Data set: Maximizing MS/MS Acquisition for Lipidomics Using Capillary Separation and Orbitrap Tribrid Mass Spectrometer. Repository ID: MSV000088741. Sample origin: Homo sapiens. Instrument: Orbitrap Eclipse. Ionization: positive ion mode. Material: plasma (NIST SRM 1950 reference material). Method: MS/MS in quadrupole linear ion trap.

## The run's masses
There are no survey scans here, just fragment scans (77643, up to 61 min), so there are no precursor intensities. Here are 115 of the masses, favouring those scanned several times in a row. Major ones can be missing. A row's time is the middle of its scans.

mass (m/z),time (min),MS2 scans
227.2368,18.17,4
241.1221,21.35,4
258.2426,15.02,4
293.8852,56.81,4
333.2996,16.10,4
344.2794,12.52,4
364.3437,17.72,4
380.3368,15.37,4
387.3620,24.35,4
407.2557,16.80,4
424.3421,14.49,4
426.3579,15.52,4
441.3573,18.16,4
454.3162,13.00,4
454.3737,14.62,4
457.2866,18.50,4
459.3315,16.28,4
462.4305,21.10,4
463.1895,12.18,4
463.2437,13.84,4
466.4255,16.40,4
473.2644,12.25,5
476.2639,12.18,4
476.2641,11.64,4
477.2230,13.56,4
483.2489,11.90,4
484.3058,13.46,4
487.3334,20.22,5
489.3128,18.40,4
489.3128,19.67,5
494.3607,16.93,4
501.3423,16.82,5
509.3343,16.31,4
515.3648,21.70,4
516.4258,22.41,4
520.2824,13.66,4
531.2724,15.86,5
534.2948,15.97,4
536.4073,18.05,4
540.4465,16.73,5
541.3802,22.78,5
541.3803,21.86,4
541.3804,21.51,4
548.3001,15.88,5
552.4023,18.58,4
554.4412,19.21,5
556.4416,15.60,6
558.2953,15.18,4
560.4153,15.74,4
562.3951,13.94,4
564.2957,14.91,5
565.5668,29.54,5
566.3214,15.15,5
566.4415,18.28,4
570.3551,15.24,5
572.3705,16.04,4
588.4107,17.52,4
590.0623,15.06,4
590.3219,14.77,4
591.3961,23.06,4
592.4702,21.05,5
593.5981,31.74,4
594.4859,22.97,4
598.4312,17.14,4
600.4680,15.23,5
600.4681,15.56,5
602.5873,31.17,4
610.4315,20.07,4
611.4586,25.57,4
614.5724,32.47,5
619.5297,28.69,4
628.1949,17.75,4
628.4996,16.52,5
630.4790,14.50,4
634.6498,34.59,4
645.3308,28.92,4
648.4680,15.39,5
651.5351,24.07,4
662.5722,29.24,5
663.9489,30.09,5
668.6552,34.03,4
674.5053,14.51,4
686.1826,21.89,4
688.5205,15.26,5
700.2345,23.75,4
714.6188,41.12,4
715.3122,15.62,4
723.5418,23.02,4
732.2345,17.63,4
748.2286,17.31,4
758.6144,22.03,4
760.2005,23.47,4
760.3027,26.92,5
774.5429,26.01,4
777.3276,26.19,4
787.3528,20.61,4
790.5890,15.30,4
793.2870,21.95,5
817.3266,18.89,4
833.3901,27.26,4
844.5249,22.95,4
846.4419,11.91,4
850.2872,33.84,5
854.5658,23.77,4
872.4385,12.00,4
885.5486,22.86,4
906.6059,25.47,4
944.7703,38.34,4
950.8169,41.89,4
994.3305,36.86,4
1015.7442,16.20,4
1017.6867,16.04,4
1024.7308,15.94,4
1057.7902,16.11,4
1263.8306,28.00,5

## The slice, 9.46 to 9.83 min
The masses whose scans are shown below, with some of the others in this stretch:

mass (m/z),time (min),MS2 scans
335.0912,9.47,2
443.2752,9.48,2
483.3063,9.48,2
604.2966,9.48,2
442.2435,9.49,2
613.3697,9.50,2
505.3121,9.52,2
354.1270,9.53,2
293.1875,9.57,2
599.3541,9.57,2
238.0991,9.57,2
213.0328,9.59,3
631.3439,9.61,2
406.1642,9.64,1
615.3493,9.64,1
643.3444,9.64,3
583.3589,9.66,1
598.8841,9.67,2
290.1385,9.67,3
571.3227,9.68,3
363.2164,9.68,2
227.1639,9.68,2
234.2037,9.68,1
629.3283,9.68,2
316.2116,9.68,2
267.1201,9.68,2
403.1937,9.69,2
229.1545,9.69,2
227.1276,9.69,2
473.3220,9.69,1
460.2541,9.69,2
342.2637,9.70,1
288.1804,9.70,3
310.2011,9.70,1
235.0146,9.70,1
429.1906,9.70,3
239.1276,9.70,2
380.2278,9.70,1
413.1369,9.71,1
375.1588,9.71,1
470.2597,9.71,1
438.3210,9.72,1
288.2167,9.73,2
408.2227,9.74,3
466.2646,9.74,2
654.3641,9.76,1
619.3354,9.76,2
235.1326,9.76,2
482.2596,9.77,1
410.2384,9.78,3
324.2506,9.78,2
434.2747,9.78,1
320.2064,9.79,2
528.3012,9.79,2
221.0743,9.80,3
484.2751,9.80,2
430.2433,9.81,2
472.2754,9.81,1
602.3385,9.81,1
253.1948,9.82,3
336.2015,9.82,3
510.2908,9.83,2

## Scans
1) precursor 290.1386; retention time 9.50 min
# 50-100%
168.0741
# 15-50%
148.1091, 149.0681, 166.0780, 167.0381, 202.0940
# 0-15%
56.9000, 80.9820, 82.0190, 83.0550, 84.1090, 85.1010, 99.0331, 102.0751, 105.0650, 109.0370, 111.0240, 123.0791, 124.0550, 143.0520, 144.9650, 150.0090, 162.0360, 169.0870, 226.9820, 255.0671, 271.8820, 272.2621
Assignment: Tentative composition C16H20NO4+.

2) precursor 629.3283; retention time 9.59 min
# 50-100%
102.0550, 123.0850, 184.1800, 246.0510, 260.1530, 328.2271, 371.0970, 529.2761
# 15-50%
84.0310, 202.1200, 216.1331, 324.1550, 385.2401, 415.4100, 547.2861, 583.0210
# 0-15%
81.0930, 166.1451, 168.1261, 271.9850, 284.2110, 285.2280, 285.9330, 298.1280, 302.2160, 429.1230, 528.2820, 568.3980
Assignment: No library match. No formula scored well.

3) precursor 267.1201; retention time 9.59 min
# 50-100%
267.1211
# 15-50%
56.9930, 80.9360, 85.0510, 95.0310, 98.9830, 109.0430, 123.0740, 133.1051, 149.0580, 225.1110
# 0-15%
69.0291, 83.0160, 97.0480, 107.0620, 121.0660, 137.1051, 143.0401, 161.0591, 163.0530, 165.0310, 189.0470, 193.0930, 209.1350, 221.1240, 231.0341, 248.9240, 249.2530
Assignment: Tentative composition C12H20NaO5+. This spectrum alone may not be enough to confirm it.

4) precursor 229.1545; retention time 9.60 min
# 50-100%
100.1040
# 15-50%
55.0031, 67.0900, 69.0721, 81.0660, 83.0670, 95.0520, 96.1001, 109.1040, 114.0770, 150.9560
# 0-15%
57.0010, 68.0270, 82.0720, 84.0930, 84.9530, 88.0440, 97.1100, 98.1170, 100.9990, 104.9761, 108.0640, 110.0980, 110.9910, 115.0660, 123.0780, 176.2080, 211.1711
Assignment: Tentative composition C11H21N2O3+. A better scan would help confirm this. Much of the strong signal is not assigned to this ion.

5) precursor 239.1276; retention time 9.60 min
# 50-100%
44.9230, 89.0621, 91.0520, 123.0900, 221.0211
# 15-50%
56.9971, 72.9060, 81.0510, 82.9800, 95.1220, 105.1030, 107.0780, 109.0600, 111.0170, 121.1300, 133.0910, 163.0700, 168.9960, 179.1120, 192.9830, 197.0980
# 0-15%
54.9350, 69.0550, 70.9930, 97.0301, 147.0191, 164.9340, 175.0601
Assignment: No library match. No formula scored well.

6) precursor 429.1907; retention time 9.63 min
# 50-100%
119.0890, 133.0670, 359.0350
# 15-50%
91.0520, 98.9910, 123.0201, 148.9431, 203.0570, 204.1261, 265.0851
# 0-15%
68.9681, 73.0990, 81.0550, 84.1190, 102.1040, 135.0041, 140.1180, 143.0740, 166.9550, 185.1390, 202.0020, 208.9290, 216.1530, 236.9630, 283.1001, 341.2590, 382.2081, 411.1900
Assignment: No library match. No formula scored well.

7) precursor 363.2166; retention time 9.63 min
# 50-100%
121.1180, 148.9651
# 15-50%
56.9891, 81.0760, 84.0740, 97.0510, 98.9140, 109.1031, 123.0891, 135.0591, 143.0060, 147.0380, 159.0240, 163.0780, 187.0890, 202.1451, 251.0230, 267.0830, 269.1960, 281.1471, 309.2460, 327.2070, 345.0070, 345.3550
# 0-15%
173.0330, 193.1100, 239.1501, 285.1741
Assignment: Composition C21H31O5+; not identified further. A better scan would help confirm this. Much of the strong signal is not assigned to this ion.

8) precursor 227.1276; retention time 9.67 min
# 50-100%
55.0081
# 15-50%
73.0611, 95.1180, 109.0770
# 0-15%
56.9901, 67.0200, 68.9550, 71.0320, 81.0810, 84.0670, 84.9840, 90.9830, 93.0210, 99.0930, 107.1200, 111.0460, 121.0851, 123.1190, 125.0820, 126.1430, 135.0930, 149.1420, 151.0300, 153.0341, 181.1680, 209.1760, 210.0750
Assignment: Composition C12H19O4+; not identified further. A better scan would help confirm this. Much of the strong signal is not assigned to this ion.

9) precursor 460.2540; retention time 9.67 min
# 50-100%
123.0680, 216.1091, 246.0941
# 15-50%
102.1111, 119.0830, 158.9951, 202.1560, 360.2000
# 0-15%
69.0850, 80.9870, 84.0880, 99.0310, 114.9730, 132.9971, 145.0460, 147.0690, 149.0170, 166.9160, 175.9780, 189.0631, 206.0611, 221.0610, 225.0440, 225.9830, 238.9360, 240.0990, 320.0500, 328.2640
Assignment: Tentative composition C22H38NO9+. A better scan would help confirm this. Much of the strong signal is not assigned to this ion.

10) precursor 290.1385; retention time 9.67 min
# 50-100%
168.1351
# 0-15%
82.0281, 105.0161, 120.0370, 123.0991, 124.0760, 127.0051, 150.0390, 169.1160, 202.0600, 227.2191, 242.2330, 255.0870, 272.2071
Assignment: Tentative composition C16H20NO4+. A better scan would help confirm this. Much of the strong signal is not assigned to this ion.

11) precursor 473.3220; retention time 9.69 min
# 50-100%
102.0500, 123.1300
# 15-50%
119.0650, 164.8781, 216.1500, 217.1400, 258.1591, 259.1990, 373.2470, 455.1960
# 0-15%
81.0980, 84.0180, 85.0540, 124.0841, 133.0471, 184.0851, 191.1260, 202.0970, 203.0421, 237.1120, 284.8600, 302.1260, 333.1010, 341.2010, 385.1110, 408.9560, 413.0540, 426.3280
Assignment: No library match. No formula scored well.

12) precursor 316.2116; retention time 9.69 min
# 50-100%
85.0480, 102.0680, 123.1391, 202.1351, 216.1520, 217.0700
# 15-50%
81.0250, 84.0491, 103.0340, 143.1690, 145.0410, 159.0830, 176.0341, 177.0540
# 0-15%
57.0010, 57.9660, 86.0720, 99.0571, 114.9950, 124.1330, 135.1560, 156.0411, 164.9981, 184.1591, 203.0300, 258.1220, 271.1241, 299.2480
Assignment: Composition C16H30NO5+; not identified further. A better scan would help confirm this. Much of the strong signal is not assigned to this ion.

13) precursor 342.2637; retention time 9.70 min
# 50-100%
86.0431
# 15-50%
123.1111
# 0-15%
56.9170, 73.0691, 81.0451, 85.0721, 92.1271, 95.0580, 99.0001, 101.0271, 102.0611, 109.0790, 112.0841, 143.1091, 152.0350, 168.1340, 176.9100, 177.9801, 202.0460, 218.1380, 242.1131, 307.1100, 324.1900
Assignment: Composition C19H36NO4+; not identified further. A better scan would help confirm this. Much of the strong signal is not assigned to this ion.

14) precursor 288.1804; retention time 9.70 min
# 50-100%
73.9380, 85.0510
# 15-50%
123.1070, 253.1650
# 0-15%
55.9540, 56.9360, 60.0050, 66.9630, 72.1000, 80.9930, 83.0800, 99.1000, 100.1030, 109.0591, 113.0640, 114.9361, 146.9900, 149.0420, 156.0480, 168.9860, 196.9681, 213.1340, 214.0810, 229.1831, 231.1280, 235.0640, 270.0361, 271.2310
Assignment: Composition C14H26NO5+; not identified further. A better scan would help confirm this.

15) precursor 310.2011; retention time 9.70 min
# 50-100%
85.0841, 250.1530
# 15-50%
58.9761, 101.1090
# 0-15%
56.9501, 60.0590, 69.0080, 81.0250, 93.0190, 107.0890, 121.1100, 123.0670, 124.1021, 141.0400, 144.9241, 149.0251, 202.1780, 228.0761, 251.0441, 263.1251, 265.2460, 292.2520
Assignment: Tentative composition C17H28NO4+. A better scan would help confirm this. Much of the strong signal is not assigned to this ion.

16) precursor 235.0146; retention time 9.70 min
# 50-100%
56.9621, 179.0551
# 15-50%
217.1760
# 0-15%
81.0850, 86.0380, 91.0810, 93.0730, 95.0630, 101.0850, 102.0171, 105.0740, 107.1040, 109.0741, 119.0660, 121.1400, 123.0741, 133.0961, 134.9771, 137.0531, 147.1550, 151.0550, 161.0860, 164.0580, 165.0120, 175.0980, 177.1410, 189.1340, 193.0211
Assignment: Composition C8H8N2NaO3S+; not identified further. Another ion of the same compound would help confirm this.

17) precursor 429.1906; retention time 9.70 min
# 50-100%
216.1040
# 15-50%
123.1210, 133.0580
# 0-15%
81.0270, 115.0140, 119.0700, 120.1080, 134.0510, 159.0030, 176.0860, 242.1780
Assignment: Tentative composition C24H29O7+. Another ion of the same compound would help confirm this. Much of the strong signal is not assigned to this ion.

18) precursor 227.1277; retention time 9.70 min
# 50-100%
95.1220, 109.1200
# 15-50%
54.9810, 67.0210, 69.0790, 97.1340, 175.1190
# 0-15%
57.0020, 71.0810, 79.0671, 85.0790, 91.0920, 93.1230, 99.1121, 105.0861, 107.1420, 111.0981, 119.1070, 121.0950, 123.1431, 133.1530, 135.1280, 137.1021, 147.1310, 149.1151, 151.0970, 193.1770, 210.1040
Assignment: Composition C12H19O4+; not identified further. A better scan would help confirm this. Much of the strong signal is not assigned to this ion.

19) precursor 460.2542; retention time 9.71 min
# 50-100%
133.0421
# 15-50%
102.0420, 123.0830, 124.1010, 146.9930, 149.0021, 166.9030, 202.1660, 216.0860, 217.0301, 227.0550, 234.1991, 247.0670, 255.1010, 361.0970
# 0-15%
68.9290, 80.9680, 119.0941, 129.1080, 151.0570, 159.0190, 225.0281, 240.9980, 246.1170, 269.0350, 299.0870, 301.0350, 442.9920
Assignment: Tentative composition C22H38NO9+. A better scan would help confirm this. Much of the strong signal is not assigned to this ion.

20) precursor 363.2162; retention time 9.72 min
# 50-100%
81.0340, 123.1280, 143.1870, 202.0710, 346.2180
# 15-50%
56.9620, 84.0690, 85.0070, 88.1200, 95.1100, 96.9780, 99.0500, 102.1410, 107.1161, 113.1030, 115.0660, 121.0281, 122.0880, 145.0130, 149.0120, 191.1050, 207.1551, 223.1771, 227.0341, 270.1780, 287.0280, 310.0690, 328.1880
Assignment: Tentative composition C21H31O5+. A better scan would help confirm this. Much of the strong signal is not assigned to this ion.

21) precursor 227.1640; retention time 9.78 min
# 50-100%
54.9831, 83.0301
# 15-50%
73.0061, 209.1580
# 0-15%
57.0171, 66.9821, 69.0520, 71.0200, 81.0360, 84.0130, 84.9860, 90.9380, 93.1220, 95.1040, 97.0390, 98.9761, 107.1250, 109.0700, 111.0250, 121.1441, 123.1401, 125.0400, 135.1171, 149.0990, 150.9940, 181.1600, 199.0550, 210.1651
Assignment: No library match. No formula scored well.

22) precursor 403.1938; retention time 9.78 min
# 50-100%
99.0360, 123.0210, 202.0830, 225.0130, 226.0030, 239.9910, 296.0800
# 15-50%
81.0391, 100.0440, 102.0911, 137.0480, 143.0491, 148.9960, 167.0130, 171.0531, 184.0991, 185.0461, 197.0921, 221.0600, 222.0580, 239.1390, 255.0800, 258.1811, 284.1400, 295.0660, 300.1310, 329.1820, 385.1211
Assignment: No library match. No formula scored well.

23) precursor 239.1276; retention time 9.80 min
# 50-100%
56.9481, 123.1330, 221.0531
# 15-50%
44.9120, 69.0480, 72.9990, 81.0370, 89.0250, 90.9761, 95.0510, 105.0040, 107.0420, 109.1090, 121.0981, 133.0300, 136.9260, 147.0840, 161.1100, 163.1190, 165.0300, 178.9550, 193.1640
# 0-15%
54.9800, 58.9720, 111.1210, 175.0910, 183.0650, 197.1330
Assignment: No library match. No formula scored well. Precursor loses C4H8 to 183.0650.

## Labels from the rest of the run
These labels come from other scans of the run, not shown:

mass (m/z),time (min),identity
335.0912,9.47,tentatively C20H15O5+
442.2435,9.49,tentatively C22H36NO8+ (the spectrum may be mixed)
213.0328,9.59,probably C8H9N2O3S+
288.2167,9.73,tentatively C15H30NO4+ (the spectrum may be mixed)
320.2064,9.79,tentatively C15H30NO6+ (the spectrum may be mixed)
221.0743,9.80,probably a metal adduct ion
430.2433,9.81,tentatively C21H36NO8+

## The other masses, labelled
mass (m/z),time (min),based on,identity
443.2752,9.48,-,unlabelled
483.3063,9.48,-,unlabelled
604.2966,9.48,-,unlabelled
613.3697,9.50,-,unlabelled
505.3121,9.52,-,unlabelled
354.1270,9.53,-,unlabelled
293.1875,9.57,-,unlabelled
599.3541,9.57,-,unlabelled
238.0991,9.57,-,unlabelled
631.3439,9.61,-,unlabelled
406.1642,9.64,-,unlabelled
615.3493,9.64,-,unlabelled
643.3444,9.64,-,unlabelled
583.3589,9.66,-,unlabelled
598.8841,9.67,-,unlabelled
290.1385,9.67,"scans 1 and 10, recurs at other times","tentatively C16H20NO4+ (perhaps background, or a peak's tail)"
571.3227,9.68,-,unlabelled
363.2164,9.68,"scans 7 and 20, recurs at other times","probably C21H31O5+ (the spectrum may be mixed) (perhaps background, or a peak's tail)"
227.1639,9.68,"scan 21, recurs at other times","unlabelled (perhaps background, or a peak's tail)"
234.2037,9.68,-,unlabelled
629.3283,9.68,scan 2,unlabelled
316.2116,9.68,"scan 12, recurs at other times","probably C16H30NO5+ (the spectrum may be mixed) (perhaps background, or a peak's tail)"
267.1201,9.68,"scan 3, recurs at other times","tentatively C12H20NaO5+ (perhaps background, or a peak's tail)"
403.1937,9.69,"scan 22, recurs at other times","unlabelled (perhaps background, or a peak's tail)"
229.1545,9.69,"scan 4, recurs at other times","tentatively C11H21N2O3+ (the spectrum may be mixed) (perhaps background, or a peak's tail)"
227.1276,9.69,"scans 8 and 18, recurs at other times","probably C12H19O4+ (the spectrum may be mixed) (perhaps background, or a peak's tail)"
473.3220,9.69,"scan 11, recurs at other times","unlabelled (perhaps background, or a peak's tail)"
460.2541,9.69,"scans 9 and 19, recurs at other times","tentatively C22H38NO9+ (the spectrum may be mixed) (perhaps background, or a peak's tail)"
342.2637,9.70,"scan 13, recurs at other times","probably C19H36NO4+ (the spectrum may be mixed) (perhaps background, or a peak's tail)"
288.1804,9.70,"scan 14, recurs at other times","probably C14H26NO5+ (perhaps background, or a peak's tail)"
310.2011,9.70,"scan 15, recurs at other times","tentatively C17H28NO4+ (the spectrum may be mixed) (perhaps background, or a peak's tail)"
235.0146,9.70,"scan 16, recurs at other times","probably C8H8N2NaO3S+ (perhaps background, or a peak's tail)"
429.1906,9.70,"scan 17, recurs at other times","tentatively C24H29O7+ (the spectrum may be mixed) (perhaps background, or a peak's tail)"
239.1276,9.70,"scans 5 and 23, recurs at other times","unlabelled (perhaps background, or a peak's tail)"
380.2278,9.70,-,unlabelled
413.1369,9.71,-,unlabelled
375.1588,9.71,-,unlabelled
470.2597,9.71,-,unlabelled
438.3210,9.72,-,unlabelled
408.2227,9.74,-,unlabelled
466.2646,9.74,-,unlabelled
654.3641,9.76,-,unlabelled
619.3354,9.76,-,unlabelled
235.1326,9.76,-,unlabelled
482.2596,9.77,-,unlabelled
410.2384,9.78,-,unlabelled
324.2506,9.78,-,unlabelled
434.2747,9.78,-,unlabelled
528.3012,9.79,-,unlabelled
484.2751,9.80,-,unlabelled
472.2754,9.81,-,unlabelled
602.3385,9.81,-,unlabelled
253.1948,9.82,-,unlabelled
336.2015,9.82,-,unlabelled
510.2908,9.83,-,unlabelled